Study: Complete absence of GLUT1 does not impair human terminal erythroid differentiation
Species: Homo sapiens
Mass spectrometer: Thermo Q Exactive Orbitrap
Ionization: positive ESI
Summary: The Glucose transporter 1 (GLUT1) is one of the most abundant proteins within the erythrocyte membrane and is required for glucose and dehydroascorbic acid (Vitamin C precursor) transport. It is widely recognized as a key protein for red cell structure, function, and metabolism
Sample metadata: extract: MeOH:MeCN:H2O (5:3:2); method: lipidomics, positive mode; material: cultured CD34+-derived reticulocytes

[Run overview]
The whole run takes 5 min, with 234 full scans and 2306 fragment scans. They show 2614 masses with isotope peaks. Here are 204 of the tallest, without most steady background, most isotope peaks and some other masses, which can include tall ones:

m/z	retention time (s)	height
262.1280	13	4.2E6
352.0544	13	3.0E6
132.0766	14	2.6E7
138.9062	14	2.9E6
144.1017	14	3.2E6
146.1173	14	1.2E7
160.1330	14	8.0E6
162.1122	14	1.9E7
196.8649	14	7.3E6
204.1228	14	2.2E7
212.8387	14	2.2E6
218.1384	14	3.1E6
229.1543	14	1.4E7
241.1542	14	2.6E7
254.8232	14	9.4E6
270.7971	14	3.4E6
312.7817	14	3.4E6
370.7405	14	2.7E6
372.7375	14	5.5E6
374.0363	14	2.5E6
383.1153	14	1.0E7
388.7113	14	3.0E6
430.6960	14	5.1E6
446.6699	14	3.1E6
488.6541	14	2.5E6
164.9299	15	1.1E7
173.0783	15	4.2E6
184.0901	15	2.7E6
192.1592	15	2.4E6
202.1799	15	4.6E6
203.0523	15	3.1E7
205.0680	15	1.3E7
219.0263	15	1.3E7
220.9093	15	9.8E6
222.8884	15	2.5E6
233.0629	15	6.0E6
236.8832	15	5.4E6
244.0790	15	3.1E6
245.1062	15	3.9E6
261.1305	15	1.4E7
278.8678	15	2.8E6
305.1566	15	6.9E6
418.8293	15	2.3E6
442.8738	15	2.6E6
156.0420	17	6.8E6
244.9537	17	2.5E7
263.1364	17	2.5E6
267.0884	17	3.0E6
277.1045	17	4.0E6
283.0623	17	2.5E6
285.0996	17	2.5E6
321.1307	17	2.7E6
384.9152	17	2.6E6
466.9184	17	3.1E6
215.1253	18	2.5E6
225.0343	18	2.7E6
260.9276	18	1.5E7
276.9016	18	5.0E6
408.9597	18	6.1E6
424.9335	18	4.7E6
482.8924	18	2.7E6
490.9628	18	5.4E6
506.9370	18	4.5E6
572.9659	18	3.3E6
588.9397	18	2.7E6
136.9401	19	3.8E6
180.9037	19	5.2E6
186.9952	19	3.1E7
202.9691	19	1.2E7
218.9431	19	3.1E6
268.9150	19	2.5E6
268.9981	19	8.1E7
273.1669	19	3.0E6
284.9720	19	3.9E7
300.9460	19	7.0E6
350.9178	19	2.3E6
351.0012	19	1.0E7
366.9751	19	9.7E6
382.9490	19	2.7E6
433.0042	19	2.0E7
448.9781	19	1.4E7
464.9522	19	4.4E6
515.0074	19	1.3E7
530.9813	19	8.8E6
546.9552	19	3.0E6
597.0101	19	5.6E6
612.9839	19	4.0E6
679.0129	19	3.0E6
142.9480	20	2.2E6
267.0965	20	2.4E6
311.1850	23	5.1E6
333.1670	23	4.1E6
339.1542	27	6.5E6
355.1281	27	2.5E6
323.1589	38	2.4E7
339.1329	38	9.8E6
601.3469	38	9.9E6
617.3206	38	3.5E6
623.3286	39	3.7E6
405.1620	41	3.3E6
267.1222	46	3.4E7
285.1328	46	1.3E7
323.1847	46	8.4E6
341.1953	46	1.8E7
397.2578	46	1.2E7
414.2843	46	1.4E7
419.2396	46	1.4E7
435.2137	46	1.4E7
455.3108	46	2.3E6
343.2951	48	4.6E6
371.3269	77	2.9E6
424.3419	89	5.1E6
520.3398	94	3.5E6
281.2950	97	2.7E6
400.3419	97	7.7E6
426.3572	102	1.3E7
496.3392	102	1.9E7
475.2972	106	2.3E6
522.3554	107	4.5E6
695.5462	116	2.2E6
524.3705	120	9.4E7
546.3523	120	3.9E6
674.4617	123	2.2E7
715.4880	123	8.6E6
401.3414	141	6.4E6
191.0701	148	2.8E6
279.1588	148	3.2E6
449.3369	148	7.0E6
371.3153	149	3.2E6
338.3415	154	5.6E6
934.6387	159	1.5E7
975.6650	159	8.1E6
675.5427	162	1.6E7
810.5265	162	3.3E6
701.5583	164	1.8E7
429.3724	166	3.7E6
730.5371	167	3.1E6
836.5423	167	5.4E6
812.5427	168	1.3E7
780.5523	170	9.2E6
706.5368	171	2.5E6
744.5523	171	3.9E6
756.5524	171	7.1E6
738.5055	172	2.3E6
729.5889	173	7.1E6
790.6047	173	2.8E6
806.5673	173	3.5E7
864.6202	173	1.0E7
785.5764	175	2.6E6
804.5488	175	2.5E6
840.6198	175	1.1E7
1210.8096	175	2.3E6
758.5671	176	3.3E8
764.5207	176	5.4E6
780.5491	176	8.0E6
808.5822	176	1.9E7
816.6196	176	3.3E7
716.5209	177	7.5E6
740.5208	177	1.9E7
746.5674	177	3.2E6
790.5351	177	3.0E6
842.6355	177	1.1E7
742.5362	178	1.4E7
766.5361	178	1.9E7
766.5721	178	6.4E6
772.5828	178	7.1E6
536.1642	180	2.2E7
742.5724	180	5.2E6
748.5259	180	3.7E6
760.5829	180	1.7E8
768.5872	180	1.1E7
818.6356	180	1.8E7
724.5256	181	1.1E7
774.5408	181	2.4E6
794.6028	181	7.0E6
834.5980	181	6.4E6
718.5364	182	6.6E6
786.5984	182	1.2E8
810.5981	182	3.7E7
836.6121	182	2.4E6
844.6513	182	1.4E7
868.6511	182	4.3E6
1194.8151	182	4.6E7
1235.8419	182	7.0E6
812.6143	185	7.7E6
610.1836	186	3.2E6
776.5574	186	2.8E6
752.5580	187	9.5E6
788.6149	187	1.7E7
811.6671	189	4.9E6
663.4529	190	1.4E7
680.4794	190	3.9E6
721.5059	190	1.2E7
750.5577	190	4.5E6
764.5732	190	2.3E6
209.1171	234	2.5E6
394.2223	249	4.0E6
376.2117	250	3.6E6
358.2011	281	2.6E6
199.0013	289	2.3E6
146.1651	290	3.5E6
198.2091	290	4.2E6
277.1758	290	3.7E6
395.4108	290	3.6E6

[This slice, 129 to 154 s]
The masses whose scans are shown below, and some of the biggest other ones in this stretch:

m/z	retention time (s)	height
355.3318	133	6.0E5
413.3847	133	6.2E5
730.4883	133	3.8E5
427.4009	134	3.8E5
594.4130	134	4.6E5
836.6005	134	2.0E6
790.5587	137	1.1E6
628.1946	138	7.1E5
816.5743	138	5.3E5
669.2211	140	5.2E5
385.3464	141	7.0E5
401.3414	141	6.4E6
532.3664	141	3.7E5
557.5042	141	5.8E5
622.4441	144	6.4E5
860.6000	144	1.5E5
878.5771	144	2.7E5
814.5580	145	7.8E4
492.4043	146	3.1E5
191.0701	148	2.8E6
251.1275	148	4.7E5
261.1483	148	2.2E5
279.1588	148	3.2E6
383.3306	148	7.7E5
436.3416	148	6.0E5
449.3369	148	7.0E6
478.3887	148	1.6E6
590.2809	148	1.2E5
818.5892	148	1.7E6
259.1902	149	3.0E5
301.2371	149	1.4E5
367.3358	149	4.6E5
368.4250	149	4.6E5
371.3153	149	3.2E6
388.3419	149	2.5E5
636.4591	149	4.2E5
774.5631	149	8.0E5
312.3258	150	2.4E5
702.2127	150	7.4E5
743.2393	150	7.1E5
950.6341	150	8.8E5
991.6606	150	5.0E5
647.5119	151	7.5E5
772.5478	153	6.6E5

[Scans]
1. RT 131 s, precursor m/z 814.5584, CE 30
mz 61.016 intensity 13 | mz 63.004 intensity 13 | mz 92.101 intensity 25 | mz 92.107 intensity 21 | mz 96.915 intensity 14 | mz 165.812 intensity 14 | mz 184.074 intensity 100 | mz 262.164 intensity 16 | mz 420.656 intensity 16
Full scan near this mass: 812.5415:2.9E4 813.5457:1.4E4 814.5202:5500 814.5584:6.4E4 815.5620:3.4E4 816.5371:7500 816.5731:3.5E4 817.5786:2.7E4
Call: Best ion formula, uncertain: C44H81NO10P+.

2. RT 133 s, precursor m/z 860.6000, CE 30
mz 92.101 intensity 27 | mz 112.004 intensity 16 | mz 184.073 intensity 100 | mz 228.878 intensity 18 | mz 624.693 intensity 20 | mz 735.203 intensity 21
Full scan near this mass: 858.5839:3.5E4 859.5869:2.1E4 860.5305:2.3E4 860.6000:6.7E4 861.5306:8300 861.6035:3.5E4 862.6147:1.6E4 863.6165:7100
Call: C46H87NO11P+; most likely C46H86NO11P as [M+H]+. No structure assigned. Estimated probability 0.74.
Peak formulas, by exact mass:
- 184.073: C5H15NO4P+
- 112.004: C4H2NO3+
Structure candidates for C46H86NO11P [M+H]+, most likely first:
- CCCCCCCCCCCCCCCCCC(=O)OCC(COP(=O)([O-])OCC[N+](C)(C)C)OC(=O)CCCC=CCC1C(O)CC(O)C1C=CC(O)CCCCC, p=14%
- something else, p=86%

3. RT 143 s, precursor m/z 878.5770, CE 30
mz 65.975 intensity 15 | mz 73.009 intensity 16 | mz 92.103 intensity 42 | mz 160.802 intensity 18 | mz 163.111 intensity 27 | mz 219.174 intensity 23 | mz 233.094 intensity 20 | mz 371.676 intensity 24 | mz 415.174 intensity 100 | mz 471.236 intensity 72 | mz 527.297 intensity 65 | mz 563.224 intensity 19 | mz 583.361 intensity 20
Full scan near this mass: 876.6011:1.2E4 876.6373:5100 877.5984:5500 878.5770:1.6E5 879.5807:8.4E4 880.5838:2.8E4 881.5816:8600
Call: Best ion formula, uncertain: C52H80NO10+. A better scan would help confirm this.

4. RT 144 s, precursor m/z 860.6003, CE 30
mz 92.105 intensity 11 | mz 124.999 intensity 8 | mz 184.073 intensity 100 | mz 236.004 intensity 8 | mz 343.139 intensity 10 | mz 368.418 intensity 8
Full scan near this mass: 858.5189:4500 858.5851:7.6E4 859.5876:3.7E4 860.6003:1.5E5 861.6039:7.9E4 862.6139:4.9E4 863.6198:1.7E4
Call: C46H87NO11P+; most likely C46H86NO11P as [M+H]+. No structure assigned. Estimated probability 0.80.
Peak formulas, by exact mass:
- 343.139: C16H23O8+
- 184.073: C5H15NO4P+
- 124.999: C2H6O4P+
Structure candidates for C46H86NO11P [M+H]+, most likely first:
- CCCCCCCCCCCCCCCCCC(=O)OCC(COP(=O)([O-])OCC[N+](C)(C)C)OC(=O)CCCC=CCC1C(O)CC(O)C1C=CC(O)CCCCC, p=20%
- CCC=CCC(O)C=CC1OC(O)CC(O)C1CC=CCCCC(=O)OC(COCCCCCCCCCCCCCCCCCC)COP(=O)([O-])OCC[N+](C)(C)C, p=3%
- something else, p=77%

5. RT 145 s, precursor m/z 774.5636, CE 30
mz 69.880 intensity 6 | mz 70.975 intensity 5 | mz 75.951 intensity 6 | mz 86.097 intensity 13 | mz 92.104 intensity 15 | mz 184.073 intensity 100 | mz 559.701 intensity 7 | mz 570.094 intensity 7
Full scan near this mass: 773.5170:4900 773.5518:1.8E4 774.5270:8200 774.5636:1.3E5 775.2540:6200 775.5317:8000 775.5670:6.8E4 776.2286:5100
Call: C42H81NO9P+; most likely C42H80NO9P as [M+H]+. No structure assigned. Estimated probability 0.76. Class: Glycerophospholipids. A better scan would help confirm this.
Peak formulas, by exact mass:
- 184.073: C5H15NO4P+
- 86.097: C5H12N+

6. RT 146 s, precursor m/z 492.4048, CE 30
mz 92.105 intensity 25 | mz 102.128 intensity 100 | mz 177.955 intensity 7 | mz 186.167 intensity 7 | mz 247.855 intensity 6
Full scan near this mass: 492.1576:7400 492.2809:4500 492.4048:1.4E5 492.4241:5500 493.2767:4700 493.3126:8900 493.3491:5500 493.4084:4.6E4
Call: Best ion formula, uncertain: C30H54NO4+. Estimated probability 0.71.
Peak formulas, by exact mass:
- 102.128: C6H16N+

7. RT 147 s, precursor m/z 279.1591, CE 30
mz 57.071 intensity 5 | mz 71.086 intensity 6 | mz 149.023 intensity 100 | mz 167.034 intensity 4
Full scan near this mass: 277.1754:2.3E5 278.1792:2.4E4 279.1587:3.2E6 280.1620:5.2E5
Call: [M+H]+ of C16H22O4; best candidate, uncertain: MEHP, CCCCC(CC)COC(=O)c1ccccc1C(=O)O. Estimated probability 0.58. Class: Benzene and substituted derivatives.
Peak formulas, by exact mass:
- 167.034: C8H7O4+
- 149.023: C8H5O3+
- 71.086: C5H11+
- 57.071: C4H9+
Structure candidates for C16H22O4 [M+H]+, most likely first:
- MEHP, CCCCC(CC)COC(=O)c1ccccc1C(=O)O, p=58%
- Octyl hydrogen phthalate, CCCCCCCCOC(=O)c1ccccc1C(=O)O, p=4%
- something else, p=38%

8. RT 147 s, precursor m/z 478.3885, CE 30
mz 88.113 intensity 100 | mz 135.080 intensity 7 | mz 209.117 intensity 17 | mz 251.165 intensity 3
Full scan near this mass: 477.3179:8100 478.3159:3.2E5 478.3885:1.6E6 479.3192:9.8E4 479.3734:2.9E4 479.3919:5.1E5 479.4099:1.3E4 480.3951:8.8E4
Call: Best ion formula, uncertain: C29H52NO4+. Estimated probability 0.90. Class: Steroids and steroid derivatives.
Peak formulas, by exact mass:
- 209.117: C12H17O3+
- 135.080: C9H11O+
- 88.113: C5H14N+

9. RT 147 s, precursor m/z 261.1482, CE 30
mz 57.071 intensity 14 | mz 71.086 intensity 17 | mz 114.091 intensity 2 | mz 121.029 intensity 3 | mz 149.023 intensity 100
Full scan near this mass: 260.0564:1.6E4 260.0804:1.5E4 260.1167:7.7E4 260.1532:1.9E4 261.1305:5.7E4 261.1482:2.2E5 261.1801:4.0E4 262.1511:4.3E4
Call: [M+H-H2O]+ of C16H22O4; best candidate, uncertain: MEHP, CCCCC(CC)COC(=O)c1ccccc1C(=O)O. Estimated probability 0.65.
Peak formulas, by exact mass:
- 149.023: C8H5O3+
- 71.086: C5H11+
- 57.071: C4H9+
Structure candidates for C16H22O4 [M+H-H2O]+, most likely first:
- MEHP, CCCCC(CC)COC(=O)c1ccccc1C(=O)O, p=65%
- Octyl hydrogen phthalate, CCCCCCCCOC(=O)c1ccccc1C(=O)O, p=9%
- something else, p=26%

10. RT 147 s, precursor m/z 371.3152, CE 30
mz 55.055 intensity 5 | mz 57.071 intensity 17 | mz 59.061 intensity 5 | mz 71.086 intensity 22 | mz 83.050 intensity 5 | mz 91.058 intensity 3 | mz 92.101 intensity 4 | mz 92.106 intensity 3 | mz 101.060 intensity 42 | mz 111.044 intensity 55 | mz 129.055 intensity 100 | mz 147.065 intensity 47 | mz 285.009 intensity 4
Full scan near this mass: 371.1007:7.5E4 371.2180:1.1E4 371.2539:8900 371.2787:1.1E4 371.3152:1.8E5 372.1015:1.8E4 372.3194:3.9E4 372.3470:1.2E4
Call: Putatively Di(2-ethylhexyl) adipate (C22H42O4, [M+H]+): CCCCC(CC)COC(=O)CCCCC(=O)OCC(CC)CCCC No standard was run, so an isomer is possible. Belongs to Lipids and lipid-like molecules > Fatty Acyls.
Peak formulas, by exact mass:
- 147.065: C6H11O4+
- 129.055: C6H9O3+
- 111.044: C6H7O2+
- 101.060: C5H9O2+
- 83.050: C5H7O+
- 71.086: C5H11+
- 57.071: C4H9+ from *CCCC
- 55.055: C4H7+

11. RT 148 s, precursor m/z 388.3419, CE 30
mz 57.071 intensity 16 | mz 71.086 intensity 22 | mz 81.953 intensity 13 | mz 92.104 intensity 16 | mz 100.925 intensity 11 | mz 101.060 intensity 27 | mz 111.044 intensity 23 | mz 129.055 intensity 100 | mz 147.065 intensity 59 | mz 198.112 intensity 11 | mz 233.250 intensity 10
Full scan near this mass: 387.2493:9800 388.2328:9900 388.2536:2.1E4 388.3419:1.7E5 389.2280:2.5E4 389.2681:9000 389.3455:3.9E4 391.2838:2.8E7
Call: Appears at about the same time as scan 10, and the two masses fit one molecule, C22H42O4, as [M+H]+ there and [M+NH4]+ here. Best structure, with high confidence: Di(2-ethylhexyl) adipate, CCCCC(CC)COC(=O)CCCCC(=O)OCC(CC)CCCC (C22H42O4, [M+NH4]+). Estimated probability 0.91. Class: Fatty Acyls.
Peak formulas, by exact mass:
- 147.065: C6H11O4+
- 129.055: C6H9O3+
- 111.044: C6H7O2+
- 101.060: C5H9O2+
- 71.086: C5H11+
- 57.071: C4H9+ from *CCCC
Structure candidates for C22H42O4 [M+NH4]+, most likely first:
- Di(2-ethylhexyl) adipate, CCCCC(CC)COC(=O)CCCCC(=O)OCC(CC)CCCC, p=91%
- something else, p=9%

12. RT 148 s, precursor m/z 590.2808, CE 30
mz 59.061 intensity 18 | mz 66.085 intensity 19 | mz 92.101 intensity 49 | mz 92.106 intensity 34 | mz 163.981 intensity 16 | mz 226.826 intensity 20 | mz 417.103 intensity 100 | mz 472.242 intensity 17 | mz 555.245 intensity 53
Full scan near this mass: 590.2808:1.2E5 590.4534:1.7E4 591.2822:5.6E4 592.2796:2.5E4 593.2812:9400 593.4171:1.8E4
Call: Mass differences fit H2O + NH3 to 555.245. Formula: undetermined. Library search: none.

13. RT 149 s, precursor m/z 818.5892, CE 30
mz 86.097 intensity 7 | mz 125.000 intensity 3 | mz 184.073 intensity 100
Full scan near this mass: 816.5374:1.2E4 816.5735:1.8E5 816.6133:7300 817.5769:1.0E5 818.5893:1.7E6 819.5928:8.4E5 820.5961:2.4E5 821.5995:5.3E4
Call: A weak lead: PC 36:2;O2, C44H84NO10P, [M+H]+. Estimated probability 0.67.
Peak formulas, by exact mass:
- 184.073: C5H15NO4P+
- 86.097: C5H12N+

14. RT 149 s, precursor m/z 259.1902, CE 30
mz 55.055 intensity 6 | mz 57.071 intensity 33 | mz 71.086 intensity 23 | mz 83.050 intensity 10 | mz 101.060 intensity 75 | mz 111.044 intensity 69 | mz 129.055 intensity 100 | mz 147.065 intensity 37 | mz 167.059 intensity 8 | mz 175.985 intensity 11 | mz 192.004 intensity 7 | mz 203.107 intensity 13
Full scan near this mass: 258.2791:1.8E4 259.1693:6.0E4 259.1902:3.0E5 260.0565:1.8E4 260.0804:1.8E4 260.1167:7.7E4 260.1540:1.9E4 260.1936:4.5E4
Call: Likely Mono(2-ethylhexyl) adipate, CCCCC(CC)COC(=O)CCCCC(=O)O or a close isomer (C14H26O4, [M+H]+). Estimated probability 0.82. Class: Fatty Acyls.
Peak formulas, by exact mass:
- 147.065: C6H11O4+
- 129.055: C6H9O3+
- 111.044: C6H7O2+
- 101.060: C5H9O2+
- 83.050: C5H7O+
- 71.086: C5H11+
- 57.071: C4H9+
- 55.055: C4H7+
Structure candidates for C14H26O4 [M+H]+, most likely first:
- Mono(2-ethylhexyl) adipate, CCCCC(CC)COC(=O)CCCCC(=O)O, p=40%
- Diisobutyl adipate, CC(C)COC(=O)CCCCC(=O)OCC(C)C, p=4%
- something else, p=56%

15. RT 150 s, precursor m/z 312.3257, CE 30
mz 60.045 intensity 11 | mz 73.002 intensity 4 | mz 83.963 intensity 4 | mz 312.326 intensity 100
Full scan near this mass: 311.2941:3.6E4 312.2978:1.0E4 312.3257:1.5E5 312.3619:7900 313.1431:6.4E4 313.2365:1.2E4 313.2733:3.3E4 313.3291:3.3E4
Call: Best ion formula, uncertain: C20H42NO+. Estimated probability 0.73.
Peak formulas, by exact mass:
- 312.326: precursor
- 60.045: C2H6NO+
Structure candidates for C20H41NO [M+H]+, most likely first:
- N-octadecylacetamide, CCCCCCCCCCCCCCCCCCNC(C)=O, p=14%
- something else, p=86%

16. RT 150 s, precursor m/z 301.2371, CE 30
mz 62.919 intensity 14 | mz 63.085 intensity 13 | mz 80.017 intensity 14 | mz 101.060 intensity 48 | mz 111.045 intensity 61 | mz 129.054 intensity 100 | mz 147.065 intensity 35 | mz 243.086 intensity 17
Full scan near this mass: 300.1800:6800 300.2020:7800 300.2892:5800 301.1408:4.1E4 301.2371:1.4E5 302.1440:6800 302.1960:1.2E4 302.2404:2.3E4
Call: C17H33O4+; most likely C17H32O4 as [M+H]+. No structure assigned. Estimated probability 0.96. Class: Fatty Acyls.
Peak formulas, by exact mass:
- 147.065: C6H11O4+
- 129.054: C6H9O3+
- 111.045: C6H7O2+
- 101.060: C5H9O2+
Structure candidates for C17H32O4 [M+H]+, most likely first:
- 6-O-octan-2-yl 1-O-propyl hexanedioate, CCCCCCC(C)OC(=O)CCCCC(=O)OCCC, p=9%
- 6-O-(2-ethylhexyl) 1-O-propyl hexanedioate, CCCCC(CC)COC(=O)CCCCC(=O)OCCC, p=8%
- 6-O-octyl 1-O-propyl hexanedioate, CCCCCCCCOC(=O)CCCCC(=O)OCCC, p=5%
- something else, p=78%

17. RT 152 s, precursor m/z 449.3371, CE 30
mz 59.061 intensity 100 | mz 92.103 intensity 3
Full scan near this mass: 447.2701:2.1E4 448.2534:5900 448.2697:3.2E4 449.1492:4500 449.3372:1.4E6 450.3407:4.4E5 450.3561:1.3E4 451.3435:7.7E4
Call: Best ion formula, uncertain: C26H45N2O4+. Estimated probability 0.62.
Peak formulas, by exact mass:
- 59.061: C2H7N2+
Structure candidates for C26H41NO4 [M+NH4]+, most likely first:
- CC(CCC(=O)NCC(=O)O)C1CCC2C3CC=C4CC(O)CCC4(C)C3CCC12C, p=14%
- something else, p=86%

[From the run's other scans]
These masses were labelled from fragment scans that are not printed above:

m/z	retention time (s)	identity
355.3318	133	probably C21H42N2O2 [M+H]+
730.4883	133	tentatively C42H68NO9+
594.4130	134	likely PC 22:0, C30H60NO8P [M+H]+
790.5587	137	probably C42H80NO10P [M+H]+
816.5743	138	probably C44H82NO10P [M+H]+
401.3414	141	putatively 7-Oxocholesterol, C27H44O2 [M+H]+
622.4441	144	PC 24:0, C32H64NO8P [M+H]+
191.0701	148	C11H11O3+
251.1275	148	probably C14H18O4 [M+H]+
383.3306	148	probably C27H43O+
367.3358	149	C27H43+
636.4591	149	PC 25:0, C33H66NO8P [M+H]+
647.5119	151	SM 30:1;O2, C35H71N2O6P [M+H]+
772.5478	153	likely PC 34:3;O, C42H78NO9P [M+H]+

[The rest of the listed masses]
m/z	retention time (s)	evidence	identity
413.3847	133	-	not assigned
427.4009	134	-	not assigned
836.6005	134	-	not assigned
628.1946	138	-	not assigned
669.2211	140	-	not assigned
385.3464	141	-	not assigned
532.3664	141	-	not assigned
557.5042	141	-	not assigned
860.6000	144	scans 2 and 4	probably C46H86NO11P [M+H]+
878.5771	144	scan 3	tentatively C52H80NO10+
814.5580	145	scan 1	tentatively C44H81NO10P+
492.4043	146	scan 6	tentatively C30H54NO4+
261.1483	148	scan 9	tentatively MEHP, C16H22O4 [M+H-H2O]+, usually a lab contaminant
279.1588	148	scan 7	tentatively MEHP, C16H22O4 [M+H]+, usually a lab contaminant
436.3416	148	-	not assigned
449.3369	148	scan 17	tentatively C26H45N2O4+
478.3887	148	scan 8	tentatively C29H52NO4+
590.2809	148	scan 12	not assigned
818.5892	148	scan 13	tentatively PC 36:2;O2, C44H84NO10P [M+H]+
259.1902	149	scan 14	likely Mono(2-ethylhexyl) adipate or an isomer, C14H26O4 [M+H]+, usually a lab contaminant
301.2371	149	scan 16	probably C17H32O4 [M+H]+
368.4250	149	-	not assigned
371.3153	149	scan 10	putatively Di(2-ethylhexyl) adipate, C22H42O4 [M+H]+, usually a lab contaminant
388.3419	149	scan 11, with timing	probably [M+NH4]+ of the molecule that gives 371.3153 (putatively Di(2-ethylhexyl) adipate), usually a lab contaminant
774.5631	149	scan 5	probably C42H80NO9P [M+H]+
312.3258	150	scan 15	tentatively C20H42NO+
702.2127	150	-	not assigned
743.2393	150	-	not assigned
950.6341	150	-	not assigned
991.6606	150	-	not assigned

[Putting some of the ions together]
- At 149 s, 2 masses probably come from one molecule, putatively Di(2-ethylhexyl) adipate (C22H42O4), usually a lab contaminant: 371.3153 [M+H]+ and 388.3419 [M+NH4]+.